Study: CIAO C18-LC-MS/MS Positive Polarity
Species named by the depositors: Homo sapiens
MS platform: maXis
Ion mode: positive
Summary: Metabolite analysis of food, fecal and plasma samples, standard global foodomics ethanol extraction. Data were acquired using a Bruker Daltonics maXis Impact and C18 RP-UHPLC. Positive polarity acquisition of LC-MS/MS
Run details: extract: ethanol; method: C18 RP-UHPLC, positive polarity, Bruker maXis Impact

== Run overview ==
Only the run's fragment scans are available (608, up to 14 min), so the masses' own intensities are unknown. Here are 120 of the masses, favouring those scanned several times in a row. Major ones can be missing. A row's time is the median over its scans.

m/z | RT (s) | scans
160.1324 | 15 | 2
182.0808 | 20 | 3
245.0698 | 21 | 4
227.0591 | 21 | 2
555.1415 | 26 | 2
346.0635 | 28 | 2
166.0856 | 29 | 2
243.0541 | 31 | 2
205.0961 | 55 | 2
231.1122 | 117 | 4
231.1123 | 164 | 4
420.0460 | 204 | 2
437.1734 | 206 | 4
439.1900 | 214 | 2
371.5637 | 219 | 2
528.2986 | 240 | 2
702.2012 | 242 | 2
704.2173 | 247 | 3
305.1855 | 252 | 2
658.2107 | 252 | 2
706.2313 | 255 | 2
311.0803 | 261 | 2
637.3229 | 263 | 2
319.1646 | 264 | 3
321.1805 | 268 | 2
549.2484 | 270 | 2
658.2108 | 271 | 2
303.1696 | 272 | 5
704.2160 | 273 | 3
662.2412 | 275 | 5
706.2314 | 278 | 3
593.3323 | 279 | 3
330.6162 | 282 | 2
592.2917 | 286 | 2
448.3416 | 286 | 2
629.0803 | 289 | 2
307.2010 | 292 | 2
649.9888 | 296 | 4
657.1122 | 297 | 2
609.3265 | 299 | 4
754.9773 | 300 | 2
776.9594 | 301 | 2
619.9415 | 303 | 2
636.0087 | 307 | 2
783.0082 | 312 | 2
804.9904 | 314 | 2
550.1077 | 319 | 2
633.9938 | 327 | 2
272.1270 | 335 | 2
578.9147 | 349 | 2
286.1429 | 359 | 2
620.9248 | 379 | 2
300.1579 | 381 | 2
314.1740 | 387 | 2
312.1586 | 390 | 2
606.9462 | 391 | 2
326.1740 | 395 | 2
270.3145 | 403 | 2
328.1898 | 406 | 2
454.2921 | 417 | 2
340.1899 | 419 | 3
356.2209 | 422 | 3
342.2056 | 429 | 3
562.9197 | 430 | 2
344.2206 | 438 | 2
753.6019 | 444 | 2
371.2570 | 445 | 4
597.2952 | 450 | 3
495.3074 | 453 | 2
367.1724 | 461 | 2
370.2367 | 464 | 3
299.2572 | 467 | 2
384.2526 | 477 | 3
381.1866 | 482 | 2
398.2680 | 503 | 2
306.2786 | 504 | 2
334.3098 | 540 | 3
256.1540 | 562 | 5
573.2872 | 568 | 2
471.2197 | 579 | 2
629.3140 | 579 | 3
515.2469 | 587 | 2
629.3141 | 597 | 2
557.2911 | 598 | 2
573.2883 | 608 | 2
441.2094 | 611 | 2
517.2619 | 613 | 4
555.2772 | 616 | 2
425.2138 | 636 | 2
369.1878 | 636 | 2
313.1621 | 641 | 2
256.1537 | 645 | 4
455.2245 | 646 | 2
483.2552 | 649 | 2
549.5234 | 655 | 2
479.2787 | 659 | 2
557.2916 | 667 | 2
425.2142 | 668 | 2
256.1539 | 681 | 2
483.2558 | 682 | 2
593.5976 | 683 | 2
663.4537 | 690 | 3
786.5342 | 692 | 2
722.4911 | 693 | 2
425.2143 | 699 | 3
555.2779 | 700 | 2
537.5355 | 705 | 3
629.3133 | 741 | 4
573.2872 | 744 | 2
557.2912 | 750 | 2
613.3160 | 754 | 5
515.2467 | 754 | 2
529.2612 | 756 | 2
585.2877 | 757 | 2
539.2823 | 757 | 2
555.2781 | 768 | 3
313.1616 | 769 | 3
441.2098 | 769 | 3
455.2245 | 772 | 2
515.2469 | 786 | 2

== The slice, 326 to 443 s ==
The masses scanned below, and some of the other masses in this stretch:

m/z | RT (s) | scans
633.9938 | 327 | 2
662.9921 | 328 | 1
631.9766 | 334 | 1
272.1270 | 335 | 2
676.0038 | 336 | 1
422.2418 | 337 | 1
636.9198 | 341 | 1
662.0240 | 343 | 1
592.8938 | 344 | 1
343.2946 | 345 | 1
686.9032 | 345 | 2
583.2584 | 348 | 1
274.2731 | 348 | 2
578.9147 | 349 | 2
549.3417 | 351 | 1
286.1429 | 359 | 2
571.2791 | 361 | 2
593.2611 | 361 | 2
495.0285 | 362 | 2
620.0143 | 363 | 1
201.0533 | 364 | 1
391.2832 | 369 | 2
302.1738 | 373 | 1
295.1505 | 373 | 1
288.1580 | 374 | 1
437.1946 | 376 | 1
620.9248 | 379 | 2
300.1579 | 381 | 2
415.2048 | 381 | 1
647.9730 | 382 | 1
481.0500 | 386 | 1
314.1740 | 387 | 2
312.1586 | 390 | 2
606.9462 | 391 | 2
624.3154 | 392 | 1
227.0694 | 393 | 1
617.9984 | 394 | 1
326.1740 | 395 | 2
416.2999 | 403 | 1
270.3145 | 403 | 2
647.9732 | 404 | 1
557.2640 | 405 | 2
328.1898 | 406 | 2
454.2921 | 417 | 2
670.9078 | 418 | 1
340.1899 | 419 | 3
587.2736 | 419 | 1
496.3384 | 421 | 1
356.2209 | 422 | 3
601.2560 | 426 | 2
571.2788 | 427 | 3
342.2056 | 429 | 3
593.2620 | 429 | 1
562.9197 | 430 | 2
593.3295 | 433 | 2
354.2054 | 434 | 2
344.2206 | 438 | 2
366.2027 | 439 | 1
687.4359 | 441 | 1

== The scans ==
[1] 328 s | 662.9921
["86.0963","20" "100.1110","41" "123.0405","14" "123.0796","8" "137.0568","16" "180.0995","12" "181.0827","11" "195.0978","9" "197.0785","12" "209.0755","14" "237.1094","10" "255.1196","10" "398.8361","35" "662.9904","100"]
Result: Fragments with one fitting formula: 100.1110 C6H14N+, 86.0963 C5H12N+.

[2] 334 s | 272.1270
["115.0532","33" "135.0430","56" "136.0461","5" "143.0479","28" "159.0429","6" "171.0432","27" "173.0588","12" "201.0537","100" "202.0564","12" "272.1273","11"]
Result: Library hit: Piperyline; C16H17NO3; [M+H]+; c1c(C=CC=CC(=O)N2CCCC2)ccc2c1OCO2. Class: Organoheterocyclic compounds / Benzodioxoles.
Annotated peaks: 272.1273: precursor | 201.0537: C12H9O3+ | 173.0588: C11H9O2+ | 171.0432: C11H7O2+ | 159.0429: C10H7O2+ | 143.0479: C10H7O+ | 135.0430: C8H7O2+ | 115.0532: C9H7+

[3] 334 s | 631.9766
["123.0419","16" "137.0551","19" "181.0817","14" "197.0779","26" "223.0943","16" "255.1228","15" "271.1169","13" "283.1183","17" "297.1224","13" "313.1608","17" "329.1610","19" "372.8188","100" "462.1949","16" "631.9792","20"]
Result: Unassigned.

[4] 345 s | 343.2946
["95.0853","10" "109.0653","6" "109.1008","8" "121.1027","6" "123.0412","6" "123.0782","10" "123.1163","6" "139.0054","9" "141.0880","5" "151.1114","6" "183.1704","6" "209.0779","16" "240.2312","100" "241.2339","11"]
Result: Composition C19H39N2O3+; not identified further. Estimated probability 1.00. Class: Carboxylic acids and derivatives.
Annotated peaks: 240.2312: C15H30NO+ | 151.1114: C10H15O+ | 123.1163: C9H15+ | 109.1008: C8H13+ | 95.0853: C7H11+

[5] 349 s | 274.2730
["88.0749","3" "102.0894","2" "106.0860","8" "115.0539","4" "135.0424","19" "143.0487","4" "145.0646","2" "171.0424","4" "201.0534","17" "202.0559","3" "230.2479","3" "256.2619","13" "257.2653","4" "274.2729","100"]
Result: Composition C16H36NO2+; not identified further.

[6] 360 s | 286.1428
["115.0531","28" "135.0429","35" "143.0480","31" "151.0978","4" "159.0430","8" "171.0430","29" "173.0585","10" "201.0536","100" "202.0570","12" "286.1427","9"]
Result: Level 2: Piperine | C17H19NO3 | [M+H]+ | C1CCCN(C(=O)C=CC=Cc2ccc3c(c2)OCO3)C1. Class: Alkaloids and derivatives.
Annotated peaks: 286.1427: precursor | 201.0536: C12H9O3+ | 173.0585: C11H9O2+ | 171.0430: C11H7O2+ | 159.0430: C10H7O2+ | 143.0480: C10H7O+ | 135.0429: C8H7O2+ | 115.0531: C9H7+

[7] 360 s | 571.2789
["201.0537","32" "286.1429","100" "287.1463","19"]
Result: Composition C34H39N2O6+; not identified further. Estimated probability 1.00. Class: Benzodioxoles.
Annotated peaks: 286.1429: C17H20NO3+ | 201.0537: C12H9O3+

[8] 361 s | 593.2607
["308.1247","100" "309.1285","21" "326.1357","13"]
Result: Appears at about the same time as scan 6, and the two masses fit one molecule, C17H19NO3, as [M+H]+ there and [2M+Na]+ here. That would make the ion C34H38N2NaO6+.

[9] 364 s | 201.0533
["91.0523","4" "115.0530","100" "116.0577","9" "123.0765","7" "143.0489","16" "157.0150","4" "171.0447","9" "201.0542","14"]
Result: Composition C12H9O3+; not identified further. Estimated probability 1.00. Class: Benzodioxoles.
Annotated peaks: 201.0542: precursor | 143.0489: C10H7O+ | 115.0530: C9H7+

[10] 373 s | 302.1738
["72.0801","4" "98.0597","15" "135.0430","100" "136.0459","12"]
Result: Tentatively Piperamide-C7:1, O=C(CCCCC=Cc1ccc2c(c1)OCO2)N1CCCC1 (C18H23NO3, [M+H]+). Estimated probability 0.58. Class: Benzodioxoles.
Ranked candidates for C18H23NO3 [M+H]+: 0.58 Piperamide-C7:1, O=C(CCCCC=Cc1ccc2c(c1)OCO2)N1CCCC1 | 0.03 CC(=CCC(=O)N1CCCC1)CCc1ccc2c(c1)OCO2 (in silico) | 0.39 other
Annotated peaks: 135.0430: C8H7O2+ | 98.0597: C5H8NO+ | 72.0801: C4H10N+

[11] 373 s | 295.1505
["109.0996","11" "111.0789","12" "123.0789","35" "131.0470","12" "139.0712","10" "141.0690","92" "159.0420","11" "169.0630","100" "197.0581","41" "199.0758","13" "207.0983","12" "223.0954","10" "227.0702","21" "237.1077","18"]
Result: Fragments with one fitting formula: 141.0690 C11H9+, 109.0996 C8H13+.

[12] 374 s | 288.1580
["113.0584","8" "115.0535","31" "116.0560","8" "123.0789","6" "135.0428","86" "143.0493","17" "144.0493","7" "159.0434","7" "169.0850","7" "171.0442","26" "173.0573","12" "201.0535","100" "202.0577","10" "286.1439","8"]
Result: Composition C17H22NO3+; not identified further. Estimated probability 1.00. Class: Benzodioxoles.
Annotated peaks: 201.0535: C12H9O3+ | 169.0850: C9H13O3+ | 159.0434: C10H7O2+ | 135.0428: C8H7O2+ | 115.0535: C9H7+ | 113.0584: C6H9O2+

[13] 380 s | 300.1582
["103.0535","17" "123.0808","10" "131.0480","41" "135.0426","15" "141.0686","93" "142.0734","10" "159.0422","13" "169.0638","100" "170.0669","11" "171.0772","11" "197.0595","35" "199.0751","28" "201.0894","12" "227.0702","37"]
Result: Composition C18H22NO3+; not identified further. Estimated probability 1.00. Class: Benzodioxoles.
Annotated peaks: 201.0894: C13H13O2+ | 199.0751: C13H11O2+ | 169.0638: C12H9O+ | 159.0422: C10H7O2+ | 141.0686: C11H9+ | 135.0426: C8H7O2+ | 131.0480: C9H7O+ | 103.0535: C8H7+

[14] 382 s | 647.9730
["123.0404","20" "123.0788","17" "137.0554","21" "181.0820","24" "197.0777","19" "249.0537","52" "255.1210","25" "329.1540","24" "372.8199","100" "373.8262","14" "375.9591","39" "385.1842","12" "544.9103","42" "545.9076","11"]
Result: Unknown.

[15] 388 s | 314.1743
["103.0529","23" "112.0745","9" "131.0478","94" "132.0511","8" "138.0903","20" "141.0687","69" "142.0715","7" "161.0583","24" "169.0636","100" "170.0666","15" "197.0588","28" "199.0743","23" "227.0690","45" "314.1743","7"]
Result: Composition C19H24NO3+; not identified further. Estimated probability 1.00. Class: Benzodioxoles.
Annotated peaks: 314.1743: precursor | 227.0690: C14H11O3+ | 199.0743: C13H11O2+ | 197.0588: C13H9O2+ | 169.0636: C12H9O+ | 161.0583: C10H9O2+ | 141.0687: C11H9+ | 138.0903: C8H12NO+ | 131.0478: C9H7O+ | 112.0745: C6H10NO+ | 103.0529: C8H7+

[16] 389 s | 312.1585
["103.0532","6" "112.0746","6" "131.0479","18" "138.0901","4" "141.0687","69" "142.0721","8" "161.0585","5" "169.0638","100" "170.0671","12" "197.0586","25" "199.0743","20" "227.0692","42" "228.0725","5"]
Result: Composition C19H22NO3+; not identified further. Estimated probability 1.00. Class: Benzodioxoles.
Annotated peaks: 227.0692: C14H11O3+ | 199.0743: C13H11O2+ | 197.0586: C13H9O2+ | 169.0638: C12H9O+ | 161.0585: C10H9O2+ | 141.0687: C11H9+ | 138.0901: C8H12NO+ | 131.0479: C9H7O+ | 112.0746: C6H10NO+ | 103.0532: C8H7+

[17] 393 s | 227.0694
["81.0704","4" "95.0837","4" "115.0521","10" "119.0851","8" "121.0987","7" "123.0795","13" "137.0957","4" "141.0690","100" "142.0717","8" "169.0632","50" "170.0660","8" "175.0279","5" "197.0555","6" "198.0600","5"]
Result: Tentative composition C14H11O3+. The call may need more than this one scan. Estimated probability 0.84.
Ranked candidates: 0.07 O=C1C=CCC(C=Cc2ccc3c(c2)OCO3)O1 as [M+H-H2O]+ | 0.04 3-(1,3-benzodioxol-5-yl)benzaldehyde, O=Cc1cccc(-c2ccc3c(c2)OCO3)c1 as [M+H]+ | 0.03 6-phenyl-1,3-benzodioxole-5-carbaldehyde, O=Cc1cc2c(cc1-c1ccccc1)OCO2 as [M+H]+ | 0.03 4-(1,3-benzodioxol-5-yl)benzaldehyde, O=Cc1ccc(-c2ccc3c(c2)OCO3)cc1 as [M+H]+ | 0.03 7-(1,3-benzodioxol-5-yl)hepta-2,4,6-trienoic acid, O=C(O)C=CC=CC=Cc1ccc2c(c1)OCO2 as [M+H-H2O]+ | 0.80 other
Annotated peaks: 169.0632: C12H9O+ | 141.0690: C11H9+

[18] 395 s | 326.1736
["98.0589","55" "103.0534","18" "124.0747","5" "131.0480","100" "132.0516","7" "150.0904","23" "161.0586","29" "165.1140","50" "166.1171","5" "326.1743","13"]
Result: Likely O=C(C=CC=CCCC=Cc1ccc2c(c1)OCO2)N1CCCC1 (C20H23NO3, [M+H]+). Estimated probability 0.70. Class: Benzodioxoles.
Ranked candidates for C20H23NO3 [M+H]+: 0.70 O=C(C=CC=CCCC=Cc1ccc2c(c1)OCO2)N1CCCC1 | 0.30 other
Annotated peaks: 326.1743: precursor | 165.1140: C10H15NO+• | 161.0586: C10H9O2+ | 150.0904: C9H12NO+ | 131.0480: C9H7O+ | 124.0747: C7H10NO+ | 103.0534: C8H7+ | 98.0589: C5H8NO+

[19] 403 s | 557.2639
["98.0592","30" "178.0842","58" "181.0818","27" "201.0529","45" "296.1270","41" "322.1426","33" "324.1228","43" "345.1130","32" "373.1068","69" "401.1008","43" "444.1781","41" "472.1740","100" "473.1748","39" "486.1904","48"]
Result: Likely formula C33H36N2O6 ([M+H]+, ion C33H37N2O6+). Estimated probability 0.94. Class: Benzodioxoles.
Annotated peaks: 472.1740: C28H26NO6+ | 444.1781: C27H26NO5+ | 401.1008: C24H17O6+ | 324.1228: C22H16N2O+• | 322.1426: C20H20NO3+ | 296.1270: C18H18NO3+ | 201.0529: C12H9O3+ | 178.0842: C10H12NO2+ | 98.0592: C5H8NO+

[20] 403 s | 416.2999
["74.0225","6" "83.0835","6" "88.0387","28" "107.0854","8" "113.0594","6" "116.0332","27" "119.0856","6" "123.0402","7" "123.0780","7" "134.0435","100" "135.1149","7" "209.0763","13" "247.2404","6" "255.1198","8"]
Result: Likely 2-(12-hydroxyoctadecanoylamino)butanedioic acid, CCCCCCC(O)CCCCCCCCCCC(=O)NC(CC(=O)O)C(=O)O or a close isomer (C22H41NO6, [M+H]+). Estimated probability 0.70. Class: Carboxylic acids and derivatives.
Annotated peaks: 247.2404: C18H31+ | 135.1149: C10H15+ | 134.0435: C4H8NO4+ | 119.0856: C9H11+ | 116.0332: C4H6NO3+ | 113.0594: C6H9O2+ | 107.0854: C8H11+ | 88.0387: C3H6NO2+ | 74.0225: C2H4NO2+

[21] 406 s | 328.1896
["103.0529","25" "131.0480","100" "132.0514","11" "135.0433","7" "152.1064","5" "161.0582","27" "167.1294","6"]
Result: Composition C20H26NO3+; not identified further. Estimated probability 1.00. Class: Benzodioxoles.
Annotated peaks: 161.0582: C10H9O2+ | 152.1064: C9H14NO+ | 135.0433: C8H7O2+ | 131.0480: C9H7O+ | 103.0529: C8H7+

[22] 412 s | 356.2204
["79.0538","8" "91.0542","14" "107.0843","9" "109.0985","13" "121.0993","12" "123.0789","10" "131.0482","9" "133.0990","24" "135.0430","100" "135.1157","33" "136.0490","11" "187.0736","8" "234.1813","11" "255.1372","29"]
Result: Composition C22H30NO3+; not identified further. Estimated probability 1.00. Class: Benzodioxoles.
Annotated peaks: 255.1372: C17H19O2+ | 187.0736: C12H11O2+ | 135.1157: C10H15+ | 135.0430: C8H7O2+ | 131.0482: C9H7O+ | 121.0993: C9H13+ | 107.0843: C8H11+ | 91.0542: C7H7+ | 79.0538: C6H7+

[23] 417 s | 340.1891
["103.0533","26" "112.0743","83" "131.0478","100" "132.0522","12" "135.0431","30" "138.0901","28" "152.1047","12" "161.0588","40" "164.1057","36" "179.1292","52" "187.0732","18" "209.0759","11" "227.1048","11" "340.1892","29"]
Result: Composition C21H26NO3+; not identified further. Estimated probability 1.00. Class: Benzodioxoles.
Annotated peaks: 340.1892: precursor | 227.1048: C15H15O2+ | 187.0732: C12H11O2+ | 179.1292: C11H17NO+• | 164.1057: C10H14NO+ | 161.0588: C10H9O2+ | 138.0901: C8H12NO+ | 135.0431: C8H7O2+ | 131.0478: C9H7O+ | 112.0743: C6H10NO+ | 103.0533: C8H7+

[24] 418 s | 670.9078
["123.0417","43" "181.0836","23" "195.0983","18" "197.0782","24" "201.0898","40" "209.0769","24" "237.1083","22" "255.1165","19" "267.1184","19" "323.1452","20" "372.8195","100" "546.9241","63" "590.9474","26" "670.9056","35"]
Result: Neutral losses: SO3 to 590.9474.

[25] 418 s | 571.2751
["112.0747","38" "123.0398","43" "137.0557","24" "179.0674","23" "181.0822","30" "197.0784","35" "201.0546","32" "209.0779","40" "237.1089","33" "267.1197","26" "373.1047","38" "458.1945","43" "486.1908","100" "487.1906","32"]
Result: Likely formula C34H38N2O6 ([M+H]+, ion C34H39N2O6+). A better scan would help confirm this. Estimated probability 0.71.
Ranked candidates for C34H38N2O6 [M+H]+: 0.18 O=C(C1C=CC(c2ccc3c(c2)OCO3)C(C=Cc2ccc3c(c2)OCO3)C1C(=O)N1CCCCC1)N1CCCCC1 | 0.08 O=C(C1C=CC(c2ccc3c(c2)OCO3)C(C(=O)N2CCCCC2)C1C=Cc1ccc2c(c1)OCO2)N1CCCCC1 | 0.03 Pipercyclobutanamide A(rel), O=C(C=CC1C(C=Cc2ccc3c(c2)OCO3)C(C(=O)N2CCCCC2)C1c1ccc2c(c1)OCO2)N1CCCCC1 | 0.03 O=C(C=CC1C(c2ccc3c(c2)OCO3)C=CC(C(=O)N2CCCCC2)C1c1ccc2c(c1)OCO2)N1CCCCC1 | 0.68 other
Annotated peaks: 458.1945: C28H28NO5+ | 373.1047: C23H17O5+ | 267.1197: C14H19O5+ | 112.0747: C6H10NO+

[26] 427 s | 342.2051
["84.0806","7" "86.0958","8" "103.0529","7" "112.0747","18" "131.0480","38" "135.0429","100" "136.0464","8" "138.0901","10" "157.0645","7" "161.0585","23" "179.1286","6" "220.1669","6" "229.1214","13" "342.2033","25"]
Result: C21H27NO3, seen as [M+H]+. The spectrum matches Pipernonaline, O=C(C=CCCCCC=Cc1ccc2c(c1)OCO2)N1CCCCC1 (MSI level 2). Compound class: Organoheterocyclic compounds / Benzodioxoles.
Annotated peaks: 342.2033: precursor | 229.1214: C15H17O2+ | 220.1669: C14H22NO+ | 161.0585: C10H9O2+ | 157.0645: C11H9O+ | 138.0901: C8H12NO+ | 135.0429: C8H7O2+ | 131.0480: C9H7O+ | 112.0747: C6H10NO+ | 103.0529: C8H7+ | 86.0958: C5H12N+ | 84.0806: C5H10N+ tetrahydropyridinium (piperidine type)

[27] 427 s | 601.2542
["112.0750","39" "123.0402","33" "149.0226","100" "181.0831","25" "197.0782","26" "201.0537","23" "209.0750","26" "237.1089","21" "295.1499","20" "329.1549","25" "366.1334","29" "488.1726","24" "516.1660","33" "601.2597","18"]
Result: Unknown.

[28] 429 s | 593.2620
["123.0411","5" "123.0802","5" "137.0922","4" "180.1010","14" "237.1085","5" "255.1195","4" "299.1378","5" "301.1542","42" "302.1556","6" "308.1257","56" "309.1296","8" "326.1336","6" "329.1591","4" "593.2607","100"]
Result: Composition C34H38N2NaO6+; not identified further. Estimated probability 0.91. Class: Benzodioxoles. This ion alone may not settle the call.
Annotated peaks: 593.2607: precursor | 329.1591: C20H22N2NaO+ | 326.1336: C17H21NNaO4+ | 308.1257: C19H18NO3+ | 180.1010: C10H14NO2+ | 137.0922: C7H14NaO+

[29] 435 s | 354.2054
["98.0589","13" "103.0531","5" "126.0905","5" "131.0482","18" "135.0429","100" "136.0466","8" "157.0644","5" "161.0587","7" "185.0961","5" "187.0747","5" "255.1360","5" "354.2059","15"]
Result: Composition C22H28NO3+; not identified further. Estimated probability 1.00. Class: Benzodioxoles.
Annotated peaks: 354.2059: precursor | 255.1360: C17H19O2+ | 187.0747: C12H11O2+ | 161.0587: C10H9O2+ | 157.0644: C11H9O+ | 135.0429: C8H7O2+ | 131.0482: C9H7O+ | 126.0905: C7H12NO+ | 103.0531: C8H7+ | 98.0589: C5H8NO+

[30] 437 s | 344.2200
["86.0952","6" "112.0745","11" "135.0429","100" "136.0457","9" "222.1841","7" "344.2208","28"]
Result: C21H29NO3, seen as [M+H]+. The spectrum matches Piperolein B, c12ccc(C=CCCCCCCC(=O)N3CCCCC3)cc1OCO2 (MSI level 2). (Benzodioxoles).
Annotated peaks: 344.2208: precursor | 222.1841: C14H24NO+ | 135.0429: C8H7O2+ | 112.0745: C6H10NO+ | 86.0952: C5H12N+

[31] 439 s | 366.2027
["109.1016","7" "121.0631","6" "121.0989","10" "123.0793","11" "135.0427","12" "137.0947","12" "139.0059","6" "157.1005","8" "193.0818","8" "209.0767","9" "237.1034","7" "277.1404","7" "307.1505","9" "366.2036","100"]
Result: Comes out with scan 30, and together they fit one molecule, C21H29NO3, as [M+H]+ there and [M+Na]+ here. Likely Piperolein B, O=C(CCCCCCC=Cc1ccc2c(c1)OCO2)N1CCCCC1 (C21H29NO3, [M+Na]+). Estimated probability 0.76. Class: Benzodioxoles. This ion alone may not settle the call.
Annotated peaks: 366.2036: precursor | 307.1505: C18H22NNaO2+• | 277.1404: C17H20NNaO+• | 193.0818: C9H14NaO3+ | 157.1005: C12H13+ | 137.0947: C9H13O+ | 135.0427: C8H7O2+ | 121.0631: C8H9O+

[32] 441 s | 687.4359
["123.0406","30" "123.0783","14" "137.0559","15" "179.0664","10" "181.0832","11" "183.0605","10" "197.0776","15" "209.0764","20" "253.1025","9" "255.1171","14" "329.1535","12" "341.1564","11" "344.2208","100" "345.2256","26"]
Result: Elutes with scan 30, and together they fit one molecule, C21H29NO3, as [M+H]+ there and [2M+H]+ here. So this ion is probably C42H59N2O6+.

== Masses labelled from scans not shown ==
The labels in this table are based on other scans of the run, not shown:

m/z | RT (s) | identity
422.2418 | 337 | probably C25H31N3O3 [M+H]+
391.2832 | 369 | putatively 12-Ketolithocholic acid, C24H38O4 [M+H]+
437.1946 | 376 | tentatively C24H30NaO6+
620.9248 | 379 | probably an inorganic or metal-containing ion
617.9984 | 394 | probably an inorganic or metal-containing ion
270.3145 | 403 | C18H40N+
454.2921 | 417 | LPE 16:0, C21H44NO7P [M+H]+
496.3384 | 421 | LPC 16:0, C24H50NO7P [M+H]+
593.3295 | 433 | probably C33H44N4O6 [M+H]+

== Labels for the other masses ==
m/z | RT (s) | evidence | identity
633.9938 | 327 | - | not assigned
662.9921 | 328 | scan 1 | not assigned
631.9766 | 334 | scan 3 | not assigned
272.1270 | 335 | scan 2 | putatively Piperyline, C16H17NO3 [M+H]+
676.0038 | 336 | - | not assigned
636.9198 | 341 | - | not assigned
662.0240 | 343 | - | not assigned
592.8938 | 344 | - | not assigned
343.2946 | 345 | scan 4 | C19H39N2O3+
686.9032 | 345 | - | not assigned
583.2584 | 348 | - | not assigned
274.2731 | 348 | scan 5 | probably C16H36NO2+
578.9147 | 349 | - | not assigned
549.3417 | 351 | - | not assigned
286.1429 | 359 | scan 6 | putatively Piperine, C17H19NO3 [M+H]+
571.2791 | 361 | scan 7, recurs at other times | C34H39N2O6+ (perhaps background, or a peak's tail)
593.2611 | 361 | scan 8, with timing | probably [2M+Na]+ of the molecule that gives 286.1429 (putatively Piperine)
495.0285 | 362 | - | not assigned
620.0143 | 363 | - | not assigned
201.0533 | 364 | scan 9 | C12H9O3+
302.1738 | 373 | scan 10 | tentatively Piperamide-C7:1, C18H23NO3 [M+H]+
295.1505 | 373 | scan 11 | not assigned
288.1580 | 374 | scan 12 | C17H22NO3+
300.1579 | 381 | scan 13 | C18H22NO3+
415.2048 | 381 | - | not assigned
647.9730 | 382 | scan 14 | not assigned
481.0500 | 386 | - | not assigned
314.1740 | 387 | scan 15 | C19H24NO3+
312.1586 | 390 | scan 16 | C19H22NO3+
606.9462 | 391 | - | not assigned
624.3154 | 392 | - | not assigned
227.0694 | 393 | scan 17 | tentatively C14H11O3+
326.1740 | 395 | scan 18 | likely O=C(C=CC=CCCC=Cc1ccc2c(c1)OCO2)N1CCCC1, C20H23NO3 [M+H]+
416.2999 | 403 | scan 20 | likely 2-(12-hydroxyoctadecanoylamino)butanedioic acid or an isomer, C22H41NO6 [M+H]+
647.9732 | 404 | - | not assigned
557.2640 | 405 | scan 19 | probably C33H36N2O6 [M+H]+
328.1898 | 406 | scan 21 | C20H26NO3+
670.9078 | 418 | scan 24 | not assigned
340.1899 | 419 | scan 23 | C21H26NO3+
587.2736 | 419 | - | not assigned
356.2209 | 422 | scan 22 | C22H30NO3+
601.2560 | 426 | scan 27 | not assigned
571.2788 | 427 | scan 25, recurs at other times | probably C34H38N2O6 [M+H]+ (perhaps background, or a peak's tail)
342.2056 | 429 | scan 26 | putatively Pipernonaline, C21H27NO3 [M+H]+
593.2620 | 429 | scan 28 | probably C34H38N2NaO6+
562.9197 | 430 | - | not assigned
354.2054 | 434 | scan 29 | C22H28NO3+
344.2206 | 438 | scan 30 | putatively Piperolein B, C21H29NO3 [M+H]+
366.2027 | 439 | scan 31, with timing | probably [M+Na]+ of the molecule that gives 344.2206 (putatively Piperolein B)
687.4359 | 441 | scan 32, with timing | probably [2M+H]+ of the molecule that gives 344.2206 (putatively Piperolein B)

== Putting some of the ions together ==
- At 359 s, 2 masses probably come from one molecule, putatively Piperine (C17H19NO3): 286.1429 [M+H]+ and 593.2611 [2M+Na]+.
- At 438 s, 3 masses probably come from one molecule, putatively Piperolein B (C21H29NO3): 344.2206 [M+H]+, 366.2027 [M+Na]+ and 687.4359 [2M+H]+.